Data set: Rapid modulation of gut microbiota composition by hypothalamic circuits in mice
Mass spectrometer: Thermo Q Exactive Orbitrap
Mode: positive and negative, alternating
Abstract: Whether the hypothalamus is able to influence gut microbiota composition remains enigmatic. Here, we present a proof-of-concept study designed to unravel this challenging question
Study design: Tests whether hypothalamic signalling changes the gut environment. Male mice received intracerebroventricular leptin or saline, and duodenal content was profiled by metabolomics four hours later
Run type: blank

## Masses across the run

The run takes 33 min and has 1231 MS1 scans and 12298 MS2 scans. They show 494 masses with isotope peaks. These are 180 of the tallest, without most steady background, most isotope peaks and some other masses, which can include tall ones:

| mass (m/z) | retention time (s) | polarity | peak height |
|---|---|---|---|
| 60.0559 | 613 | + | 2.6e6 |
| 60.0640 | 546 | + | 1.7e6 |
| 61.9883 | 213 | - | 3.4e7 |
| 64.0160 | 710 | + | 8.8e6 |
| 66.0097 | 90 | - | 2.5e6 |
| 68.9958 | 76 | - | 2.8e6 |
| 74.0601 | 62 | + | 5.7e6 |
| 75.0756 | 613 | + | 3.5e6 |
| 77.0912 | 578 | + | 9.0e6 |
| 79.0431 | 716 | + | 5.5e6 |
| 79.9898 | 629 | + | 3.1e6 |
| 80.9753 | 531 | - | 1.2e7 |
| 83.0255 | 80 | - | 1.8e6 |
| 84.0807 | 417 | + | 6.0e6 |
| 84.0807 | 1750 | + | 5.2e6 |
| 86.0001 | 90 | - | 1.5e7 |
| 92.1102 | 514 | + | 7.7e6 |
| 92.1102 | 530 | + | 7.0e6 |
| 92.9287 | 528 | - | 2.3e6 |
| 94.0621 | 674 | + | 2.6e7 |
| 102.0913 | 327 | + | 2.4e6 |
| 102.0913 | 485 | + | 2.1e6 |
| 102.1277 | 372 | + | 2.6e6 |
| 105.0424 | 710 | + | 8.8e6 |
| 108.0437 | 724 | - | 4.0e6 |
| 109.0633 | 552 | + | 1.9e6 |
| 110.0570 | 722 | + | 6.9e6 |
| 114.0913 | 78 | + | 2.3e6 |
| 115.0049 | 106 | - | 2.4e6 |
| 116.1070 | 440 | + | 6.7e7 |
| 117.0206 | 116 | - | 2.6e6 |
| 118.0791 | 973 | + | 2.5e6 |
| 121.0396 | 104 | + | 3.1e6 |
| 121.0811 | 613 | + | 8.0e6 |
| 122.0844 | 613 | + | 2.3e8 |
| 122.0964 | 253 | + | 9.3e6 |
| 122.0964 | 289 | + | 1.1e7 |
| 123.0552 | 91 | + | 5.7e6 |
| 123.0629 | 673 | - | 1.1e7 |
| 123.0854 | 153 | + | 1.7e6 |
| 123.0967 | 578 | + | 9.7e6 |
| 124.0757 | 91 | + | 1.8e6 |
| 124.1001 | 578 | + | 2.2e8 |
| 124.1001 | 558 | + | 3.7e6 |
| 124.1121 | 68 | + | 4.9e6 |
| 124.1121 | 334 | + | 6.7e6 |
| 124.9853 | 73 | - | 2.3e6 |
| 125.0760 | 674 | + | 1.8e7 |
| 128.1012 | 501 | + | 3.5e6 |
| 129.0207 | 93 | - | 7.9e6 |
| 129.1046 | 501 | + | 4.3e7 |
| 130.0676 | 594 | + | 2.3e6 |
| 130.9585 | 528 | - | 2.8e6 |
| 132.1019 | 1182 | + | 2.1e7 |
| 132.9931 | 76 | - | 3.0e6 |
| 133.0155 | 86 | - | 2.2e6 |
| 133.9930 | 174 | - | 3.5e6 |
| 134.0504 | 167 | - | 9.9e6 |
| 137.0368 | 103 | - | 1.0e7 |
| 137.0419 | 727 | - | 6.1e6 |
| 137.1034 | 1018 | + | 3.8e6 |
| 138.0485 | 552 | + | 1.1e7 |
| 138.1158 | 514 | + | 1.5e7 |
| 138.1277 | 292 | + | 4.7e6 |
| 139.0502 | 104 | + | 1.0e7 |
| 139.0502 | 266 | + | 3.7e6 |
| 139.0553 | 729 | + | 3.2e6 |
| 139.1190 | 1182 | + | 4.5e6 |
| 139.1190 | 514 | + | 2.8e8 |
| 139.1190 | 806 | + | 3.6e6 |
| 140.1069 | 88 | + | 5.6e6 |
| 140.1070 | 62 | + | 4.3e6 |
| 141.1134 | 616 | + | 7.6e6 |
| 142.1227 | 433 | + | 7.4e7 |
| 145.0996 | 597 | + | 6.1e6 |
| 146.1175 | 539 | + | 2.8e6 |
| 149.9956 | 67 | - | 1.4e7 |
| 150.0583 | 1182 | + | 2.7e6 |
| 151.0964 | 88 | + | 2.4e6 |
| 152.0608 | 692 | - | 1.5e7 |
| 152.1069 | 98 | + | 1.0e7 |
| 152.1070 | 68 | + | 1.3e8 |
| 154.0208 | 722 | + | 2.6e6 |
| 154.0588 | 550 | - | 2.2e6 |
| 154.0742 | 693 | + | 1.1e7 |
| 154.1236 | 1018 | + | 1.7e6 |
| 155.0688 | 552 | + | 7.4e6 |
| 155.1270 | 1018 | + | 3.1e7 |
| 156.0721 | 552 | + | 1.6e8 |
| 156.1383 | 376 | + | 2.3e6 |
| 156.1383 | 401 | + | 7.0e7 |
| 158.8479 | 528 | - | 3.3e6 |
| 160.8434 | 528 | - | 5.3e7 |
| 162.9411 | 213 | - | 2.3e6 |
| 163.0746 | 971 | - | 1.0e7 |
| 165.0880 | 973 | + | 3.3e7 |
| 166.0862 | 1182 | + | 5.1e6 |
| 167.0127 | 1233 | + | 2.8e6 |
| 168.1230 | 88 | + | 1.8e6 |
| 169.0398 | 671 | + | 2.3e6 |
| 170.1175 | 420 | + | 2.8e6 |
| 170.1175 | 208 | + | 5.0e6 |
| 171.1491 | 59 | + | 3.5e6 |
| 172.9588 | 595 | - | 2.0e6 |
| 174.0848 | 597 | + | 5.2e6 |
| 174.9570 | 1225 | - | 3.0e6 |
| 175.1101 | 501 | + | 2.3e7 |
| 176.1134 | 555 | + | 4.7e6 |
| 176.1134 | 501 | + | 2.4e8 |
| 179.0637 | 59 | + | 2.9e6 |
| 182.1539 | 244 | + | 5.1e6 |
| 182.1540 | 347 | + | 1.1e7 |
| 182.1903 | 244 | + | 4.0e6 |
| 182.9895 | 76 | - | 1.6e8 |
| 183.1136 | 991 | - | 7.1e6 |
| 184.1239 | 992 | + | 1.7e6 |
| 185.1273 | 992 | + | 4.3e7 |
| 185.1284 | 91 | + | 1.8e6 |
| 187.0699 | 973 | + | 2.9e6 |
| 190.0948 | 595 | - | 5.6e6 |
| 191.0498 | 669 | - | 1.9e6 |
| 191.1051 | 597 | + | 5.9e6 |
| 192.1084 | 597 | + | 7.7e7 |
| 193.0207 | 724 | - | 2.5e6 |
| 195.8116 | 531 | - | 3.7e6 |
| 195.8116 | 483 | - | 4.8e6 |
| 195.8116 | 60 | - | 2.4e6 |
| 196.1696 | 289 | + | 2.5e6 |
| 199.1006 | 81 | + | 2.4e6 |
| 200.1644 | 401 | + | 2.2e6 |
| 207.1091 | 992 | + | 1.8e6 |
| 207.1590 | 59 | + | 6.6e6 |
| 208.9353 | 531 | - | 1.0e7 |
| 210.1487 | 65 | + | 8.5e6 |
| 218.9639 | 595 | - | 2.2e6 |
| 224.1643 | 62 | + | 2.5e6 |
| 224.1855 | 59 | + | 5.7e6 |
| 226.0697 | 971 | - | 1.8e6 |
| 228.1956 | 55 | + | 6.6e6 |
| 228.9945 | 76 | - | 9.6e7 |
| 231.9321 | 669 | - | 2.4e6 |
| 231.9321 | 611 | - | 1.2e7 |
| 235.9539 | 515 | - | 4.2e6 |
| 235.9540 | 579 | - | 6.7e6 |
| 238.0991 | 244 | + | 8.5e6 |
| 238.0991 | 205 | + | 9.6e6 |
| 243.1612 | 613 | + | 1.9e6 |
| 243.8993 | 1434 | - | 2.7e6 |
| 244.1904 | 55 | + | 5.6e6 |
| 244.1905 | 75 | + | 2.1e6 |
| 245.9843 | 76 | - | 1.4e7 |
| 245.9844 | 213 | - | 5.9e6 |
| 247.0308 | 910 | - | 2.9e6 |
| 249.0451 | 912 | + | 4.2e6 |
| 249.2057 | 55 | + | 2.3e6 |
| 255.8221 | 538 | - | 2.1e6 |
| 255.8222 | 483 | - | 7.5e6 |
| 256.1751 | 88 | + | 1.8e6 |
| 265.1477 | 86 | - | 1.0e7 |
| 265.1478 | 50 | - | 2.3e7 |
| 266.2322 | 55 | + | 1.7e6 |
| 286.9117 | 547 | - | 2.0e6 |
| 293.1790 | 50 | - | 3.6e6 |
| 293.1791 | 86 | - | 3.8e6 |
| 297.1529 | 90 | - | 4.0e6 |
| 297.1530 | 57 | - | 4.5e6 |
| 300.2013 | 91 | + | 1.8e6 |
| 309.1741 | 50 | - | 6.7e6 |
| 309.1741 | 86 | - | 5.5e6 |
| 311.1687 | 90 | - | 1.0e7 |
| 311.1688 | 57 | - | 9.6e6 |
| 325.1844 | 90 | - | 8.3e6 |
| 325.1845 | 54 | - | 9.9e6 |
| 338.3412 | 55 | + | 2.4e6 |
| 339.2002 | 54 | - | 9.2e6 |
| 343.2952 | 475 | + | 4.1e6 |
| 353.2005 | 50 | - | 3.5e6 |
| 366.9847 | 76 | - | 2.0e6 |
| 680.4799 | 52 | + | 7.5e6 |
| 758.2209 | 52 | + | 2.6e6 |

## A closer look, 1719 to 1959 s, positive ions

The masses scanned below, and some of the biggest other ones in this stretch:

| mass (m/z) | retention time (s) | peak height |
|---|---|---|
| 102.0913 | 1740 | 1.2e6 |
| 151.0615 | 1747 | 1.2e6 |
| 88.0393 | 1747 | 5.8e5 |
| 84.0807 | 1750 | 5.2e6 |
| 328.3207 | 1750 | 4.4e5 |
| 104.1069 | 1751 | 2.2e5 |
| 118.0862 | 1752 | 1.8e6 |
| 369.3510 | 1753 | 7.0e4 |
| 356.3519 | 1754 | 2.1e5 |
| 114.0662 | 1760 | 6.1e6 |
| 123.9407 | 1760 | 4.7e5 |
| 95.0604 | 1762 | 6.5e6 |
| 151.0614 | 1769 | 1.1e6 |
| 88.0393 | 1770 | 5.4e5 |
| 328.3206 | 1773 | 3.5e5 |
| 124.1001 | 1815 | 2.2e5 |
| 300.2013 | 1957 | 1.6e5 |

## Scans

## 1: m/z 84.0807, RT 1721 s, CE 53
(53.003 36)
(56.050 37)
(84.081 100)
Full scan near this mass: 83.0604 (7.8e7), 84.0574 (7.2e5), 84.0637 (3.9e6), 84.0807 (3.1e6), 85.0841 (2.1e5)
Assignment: Ion formula C5H10N+; adduct and structure open. A better scan would help confirm this. The spectrum may be mixed.
Candidates for C5H11NO [M+H-H2O]+, with the chance of each:
0.18 Isovaleramide, CC(C)CC(N)=O
0.04 N-Butylformamide, CCCCNC=O
0.78 something else
Peaks:
84.081 = C5H10N+ precursor
56.050 = C3H6N+ (loss of C2H4)

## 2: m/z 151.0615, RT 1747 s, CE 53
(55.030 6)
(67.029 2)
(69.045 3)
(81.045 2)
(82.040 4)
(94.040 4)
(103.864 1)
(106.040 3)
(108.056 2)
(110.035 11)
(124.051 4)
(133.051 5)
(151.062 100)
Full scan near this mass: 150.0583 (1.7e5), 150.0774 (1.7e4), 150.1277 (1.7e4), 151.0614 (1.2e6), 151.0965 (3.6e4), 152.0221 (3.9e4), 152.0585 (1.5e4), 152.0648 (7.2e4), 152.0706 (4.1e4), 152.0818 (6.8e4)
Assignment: Level 3: related to the [M+H]+ ion of Hypoxanthine, O=c1[nH]cnc2[nH]cnc12, with +CH2 (+14.0157 Da). Likely C6H6N4O, observed as [M+H]+. The scaffold is a hypothesis.
Peaks:
151.062 = C6H7N4O+ precursor
133.051 = C6H5N4+ (loss of H2O)
124.051 = C5H6N3O+ (loss of HCN)
110.035 = C4H4N3O+ (loss of C2H3N)
108.056 = C5H6N3+ (loss of HNCO)
106.040 = C5H4N3+ (loss of CH3NO)
94.040 = C4H4N3+ (loss of C2H3NO)
82.040 = C3H4N3+ (loss of C3H3NO)
81.045 = C4H5N2+ (loss of C2H2N2O)
69.045 = C3H5N2+ (loss of C3H2N2O)
67.029 = C3H3N2+ (loss of C3H4N2O)
55.030 = C2H3N2+ (loss of C4H4N2O)

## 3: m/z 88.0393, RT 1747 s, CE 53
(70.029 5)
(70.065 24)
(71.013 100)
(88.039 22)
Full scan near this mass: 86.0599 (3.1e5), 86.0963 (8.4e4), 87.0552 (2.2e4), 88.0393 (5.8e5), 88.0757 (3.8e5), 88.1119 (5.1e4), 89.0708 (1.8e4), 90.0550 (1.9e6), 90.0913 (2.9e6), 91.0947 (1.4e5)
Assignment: Ion formula C3H6NO2+; adduct and structure open.
Peaks:
88.039 = C3H6NO2+ precursor
71.013 = C3H3O2+ (loss of NH3)
70.029 = C3H4NO+ (loss of H2O)

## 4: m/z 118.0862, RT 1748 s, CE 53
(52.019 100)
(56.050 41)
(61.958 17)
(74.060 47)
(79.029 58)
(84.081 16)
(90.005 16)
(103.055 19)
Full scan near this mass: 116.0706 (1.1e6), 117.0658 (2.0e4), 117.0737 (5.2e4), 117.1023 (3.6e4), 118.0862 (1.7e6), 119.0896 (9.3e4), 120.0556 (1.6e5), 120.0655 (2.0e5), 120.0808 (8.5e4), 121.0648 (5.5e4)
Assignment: Ion formula C5H12NO2+; adduct and structure open.
Peaks:
74.060 = C3H8NO+ (loss of C2H4O)
56.050 = C3H6N+ (loss of C2H6O2)
52.019 = C3H2N+

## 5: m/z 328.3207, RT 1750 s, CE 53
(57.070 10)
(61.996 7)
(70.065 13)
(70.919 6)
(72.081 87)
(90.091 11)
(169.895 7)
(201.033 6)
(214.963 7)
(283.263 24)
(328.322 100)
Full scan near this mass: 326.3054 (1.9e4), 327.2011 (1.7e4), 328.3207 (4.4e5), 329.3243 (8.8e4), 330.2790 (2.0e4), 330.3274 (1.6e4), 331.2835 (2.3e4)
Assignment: Likely formula C20H41NO2 ([M+H]+, ion C20H42NO2+). Likely class: Fatty Acyls.
Candidates for C20H41NO2 [M+H]+, with the chance of each:
0.16 2-(dimethylamino)ethyl hexadecanoate, CCCCCCCCCCCCCCCC(=O)OCCN(C)C
0.09 1-(dimethylamino)ethyl hexadecanoate, CCCCCCCCCCCCCCCC(=O)OC(C)N(C)C
0.75 something else
Peaks:
328.322 = C20H42NO2+ precursor
283.263 = C18H35O2+ (loss of C2H7N)
90.091 = C4H12NO+
72.081 = C4H10N+
70.065 = C4H8N+
57.070 = C4H9+

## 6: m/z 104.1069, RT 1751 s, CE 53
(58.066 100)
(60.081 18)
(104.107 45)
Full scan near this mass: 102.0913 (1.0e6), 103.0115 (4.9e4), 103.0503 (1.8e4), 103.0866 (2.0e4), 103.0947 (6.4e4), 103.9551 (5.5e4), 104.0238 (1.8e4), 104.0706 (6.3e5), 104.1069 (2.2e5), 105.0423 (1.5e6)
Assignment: Ion formula C5H14NO+; adduct and structure open.
Peaks:
104.107 = C5H14NO+ precursor
60.081 = C3H10N+ (loss of C2H4O)
58.066 = C3H8N+ (loss of C2H6O)

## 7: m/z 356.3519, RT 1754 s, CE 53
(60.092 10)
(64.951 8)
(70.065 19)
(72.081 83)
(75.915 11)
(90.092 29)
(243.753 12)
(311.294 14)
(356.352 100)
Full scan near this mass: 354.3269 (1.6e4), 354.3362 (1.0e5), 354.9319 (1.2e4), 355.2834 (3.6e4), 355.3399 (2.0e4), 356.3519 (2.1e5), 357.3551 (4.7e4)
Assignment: Likely formula C22H45NO2 ([M+H]+, ion C22H46NO2+).
Candidates for C22H45NO2 [M+H]+, with the chance of each:
0.28 2-(dimethylamino)ethyl octadecanoate, CCCCCCCCCCCCCCCCCC(=O)OCCN(C)C
0.04 1-(dimethylamino)ethyl octadecanoate, CCCCCCCCCCCCCCCCCC(=O)OC(C)N(C)C
0.68 something else
Peaks:
356.352 = C22H46NO2+ precursor
90.092 = C4H12NO+
72.081 = C4H10N+
70.065 = C4H8N+

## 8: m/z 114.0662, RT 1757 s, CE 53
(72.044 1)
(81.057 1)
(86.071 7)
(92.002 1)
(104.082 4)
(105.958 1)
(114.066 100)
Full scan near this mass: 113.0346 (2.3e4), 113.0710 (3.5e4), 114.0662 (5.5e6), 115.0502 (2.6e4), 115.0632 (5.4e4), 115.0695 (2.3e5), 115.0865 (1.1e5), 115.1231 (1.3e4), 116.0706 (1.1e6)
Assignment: Ion formula C4H8N3O+; adduct and structure open.
Candidates, with the chance of each:
0.14 Creatinine, Cn1cc(O)nc1N as [M+H]+
0.12 Creatine, CN(CC(=O)O)C(=N)N as [M+H-H2O]+
0.74 something else
Peaks:
114.066 = C4H8N3O+ precursor
86.071 = C3H8N3+ (loss of CO)
72.044 = C3H6NO+ (loss of CH2N2)

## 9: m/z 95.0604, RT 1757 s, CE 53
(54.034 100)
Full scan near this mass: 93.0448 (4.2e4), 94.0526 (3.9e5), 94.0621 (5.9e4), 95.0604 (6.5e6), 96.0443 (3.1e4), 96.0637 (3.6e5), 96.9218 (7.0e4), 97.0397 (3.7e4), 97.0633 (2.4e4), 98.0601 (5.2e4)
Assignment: Ion formula C5H7N2+; adduct and structure open.
Peaks:
54.034 = C3H4N+ (loss of C2H3N)

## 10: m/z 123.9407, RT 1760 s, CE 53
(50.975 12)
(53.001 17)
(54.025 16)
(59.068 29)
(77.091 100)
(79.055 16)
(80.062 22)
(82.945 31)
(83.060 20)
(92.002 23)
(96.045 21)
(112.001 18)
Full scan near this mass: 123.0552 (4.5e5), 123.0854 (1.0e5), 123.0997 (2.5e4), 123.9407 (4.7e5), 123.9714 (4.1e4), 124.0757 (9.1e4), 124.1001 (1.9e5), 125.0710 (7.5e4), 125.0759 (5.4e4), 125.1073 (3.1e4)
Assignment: Not annotated.

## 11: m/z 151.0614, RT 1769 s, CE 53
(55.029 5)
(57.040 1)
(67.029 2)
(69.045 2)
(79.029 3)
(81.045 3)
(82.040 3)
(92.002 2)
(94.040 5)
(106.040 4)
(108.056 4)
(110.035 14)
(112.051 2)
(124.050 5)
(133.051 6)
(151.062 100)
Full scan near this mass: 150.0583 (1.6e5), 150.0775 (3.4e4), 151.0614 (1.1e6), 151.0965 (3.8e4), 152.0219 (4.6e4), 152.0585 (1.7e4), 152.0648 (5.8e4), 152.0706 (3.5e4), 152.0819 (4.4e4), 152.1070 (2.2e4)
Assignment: Ion formula C6H7N4O+; adduct and structure open. Likely class: Imidazopyrimidines.
Peaks:
151.062 = C6H7N4O+ precursor
133.051 = C6H5N4+ (loss of H2O)
124.050 = C5H6N3O+ (loss of HCN)
112.051 = C4H6N3O+ (loss of C2HN)
110.035 = C4H4N3O+ (loss of C2H3N)
108.056 = C5H6N3+ (loss of HNCO)
106.040 = C5H4N3+ (loss of CH3NO)
94.040 = C4H4N3+ (loss of C2H3NO)
92.002 = C4N2O+•
82.040 = C3H4N3+ (loss of C3H3NO)
81.045 = C4H5N2+ (loss of C2H2N2O)
79.029 = C4H3N2+ (loss of C2H4N2O)
69.045 = C3H5N2+ (loss of C3H2N2O)
67.029 = C3H3N2+ (loss of C3H4N2O)
55.029 = C2H3N2+ (loss of C4H4N2O)

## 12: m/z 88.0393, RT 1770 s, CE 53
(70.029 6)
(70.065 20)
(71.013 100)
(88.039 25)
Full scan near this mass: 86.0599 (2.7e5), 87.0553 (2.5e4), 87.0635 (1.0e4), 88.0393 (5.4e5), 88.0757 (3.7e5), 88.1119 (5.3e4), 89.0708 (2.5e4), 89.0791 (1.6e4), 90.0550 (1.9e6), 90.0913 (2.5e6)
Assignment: Ion formula C3H6NO2+; adduct and structure open.
Peaks:
88.039 = C3H6NO2+ precursor
71.013 = C3H3O2+ (loss of NH3)
70.029 = C3H4NO+ (loss of H2O)

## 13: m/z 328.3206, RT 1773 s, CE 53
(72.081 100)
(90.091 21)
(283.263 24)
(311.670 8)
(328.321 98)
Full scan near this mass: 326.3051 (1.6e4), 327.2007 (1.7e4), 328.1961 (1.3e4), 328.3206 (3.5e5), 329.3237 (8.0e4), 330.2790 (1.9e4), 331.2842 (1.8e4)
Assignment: Likely formula C20H41NO2 ([M+H]+, ion C20H42NO2+).
Candidates for C20H41NO2 [M+H]+, with the chance of each:
0.18 1-(dimethylamino)ethyl hexadecanoate, CCCCCCCCCCCCCCCC(=O)OC(C)N(C)C
0.14 2-(dimethylamino)ethyl hexadecanoate, CCCCCCCCCCCCCCCC(=O)OCCN(C)C
0.68 something else
Peaks:
328.321 = C20H42NO2+ precursor
283.263 = C18H35O2+ (loss of C2H7N)
90.091 = C4H12NO+
72.081 = C4H10N+

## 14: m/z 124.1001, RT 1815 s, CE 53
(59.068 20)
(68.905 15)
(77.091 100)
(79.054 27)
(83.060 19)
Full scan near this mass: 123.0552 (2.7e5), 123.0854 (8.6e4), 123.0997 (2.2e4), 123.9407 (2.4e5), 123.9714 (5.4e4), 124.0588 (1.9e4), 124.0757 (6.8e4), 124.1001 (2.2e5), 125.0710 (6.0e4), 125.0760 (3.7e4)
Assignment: No annotation. The spectrum may be mixed.

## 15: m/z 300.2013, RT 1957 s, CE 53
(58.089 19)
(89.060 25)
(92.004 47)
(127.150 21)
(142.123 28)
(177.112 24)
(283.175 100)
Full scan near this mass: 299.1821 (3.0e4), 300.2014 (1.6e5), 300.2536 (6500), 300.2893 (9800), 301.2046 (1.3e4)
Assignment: Ion formula C12H30NO7+; adduct and structure open.
Peaks:
283.175 = C12H27O7+ (loss of NH3)
89.060 = C4H9O2+

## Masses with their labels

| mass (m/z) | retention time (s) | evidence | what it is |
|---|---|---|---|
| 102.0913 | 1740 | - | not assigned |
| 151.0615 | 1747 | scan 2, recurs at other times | probably C6H6N4O [M+H]+ (perhaps background, or a peak's tail) |
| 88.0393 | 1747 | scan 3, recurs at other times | C3H6NO2+ (perhaps background, or a peak's tail) |
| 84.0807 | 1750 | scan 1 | probably C5H10N+ (the spectrum may be mixed) |
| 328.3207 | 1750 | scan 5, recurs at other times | probably C20H41NO2 [M+H]+ (perhaps background, or a peak's tail) |
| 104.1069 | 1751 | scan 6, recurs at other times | C5H14NO+ (perhaps background, or a peak's tail) |
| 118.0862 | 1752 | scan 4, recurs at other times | C5H12NO2+ (perhaps background, or a peak's tail) |
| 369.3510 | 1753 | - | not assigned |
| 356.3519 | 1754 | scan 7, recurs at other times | probably C22H45NO2 [M+H]+ (perhaps background, or a peak's tail) |
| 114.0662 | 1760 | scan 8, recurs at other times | C4H8N3O+ (perhaps background, or a peak's tail) |
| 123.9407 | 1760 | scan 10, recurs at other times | not assigned (perhaps background, or a peak's tail) |
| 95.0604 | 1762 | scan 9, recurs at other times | C5H7N2+ (perhaps background, or a peak's tail) |
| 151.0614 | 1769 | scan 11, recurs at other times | C6H7N4O+ (perhaps background, or a peak's tail) |
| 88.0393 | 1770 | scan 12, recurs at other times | C3H6NO2+ (perhaps background, or a peak's tail) |
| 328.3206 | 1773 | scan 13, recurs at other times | probably C20H41NO2 [M+H]+ (perhaps background, or a peak's tail) |
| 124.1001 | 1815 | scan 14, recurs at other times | not assigned (perhaps background, or a peak's tail) |
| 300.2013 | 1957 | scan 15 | C12H30NO7+ |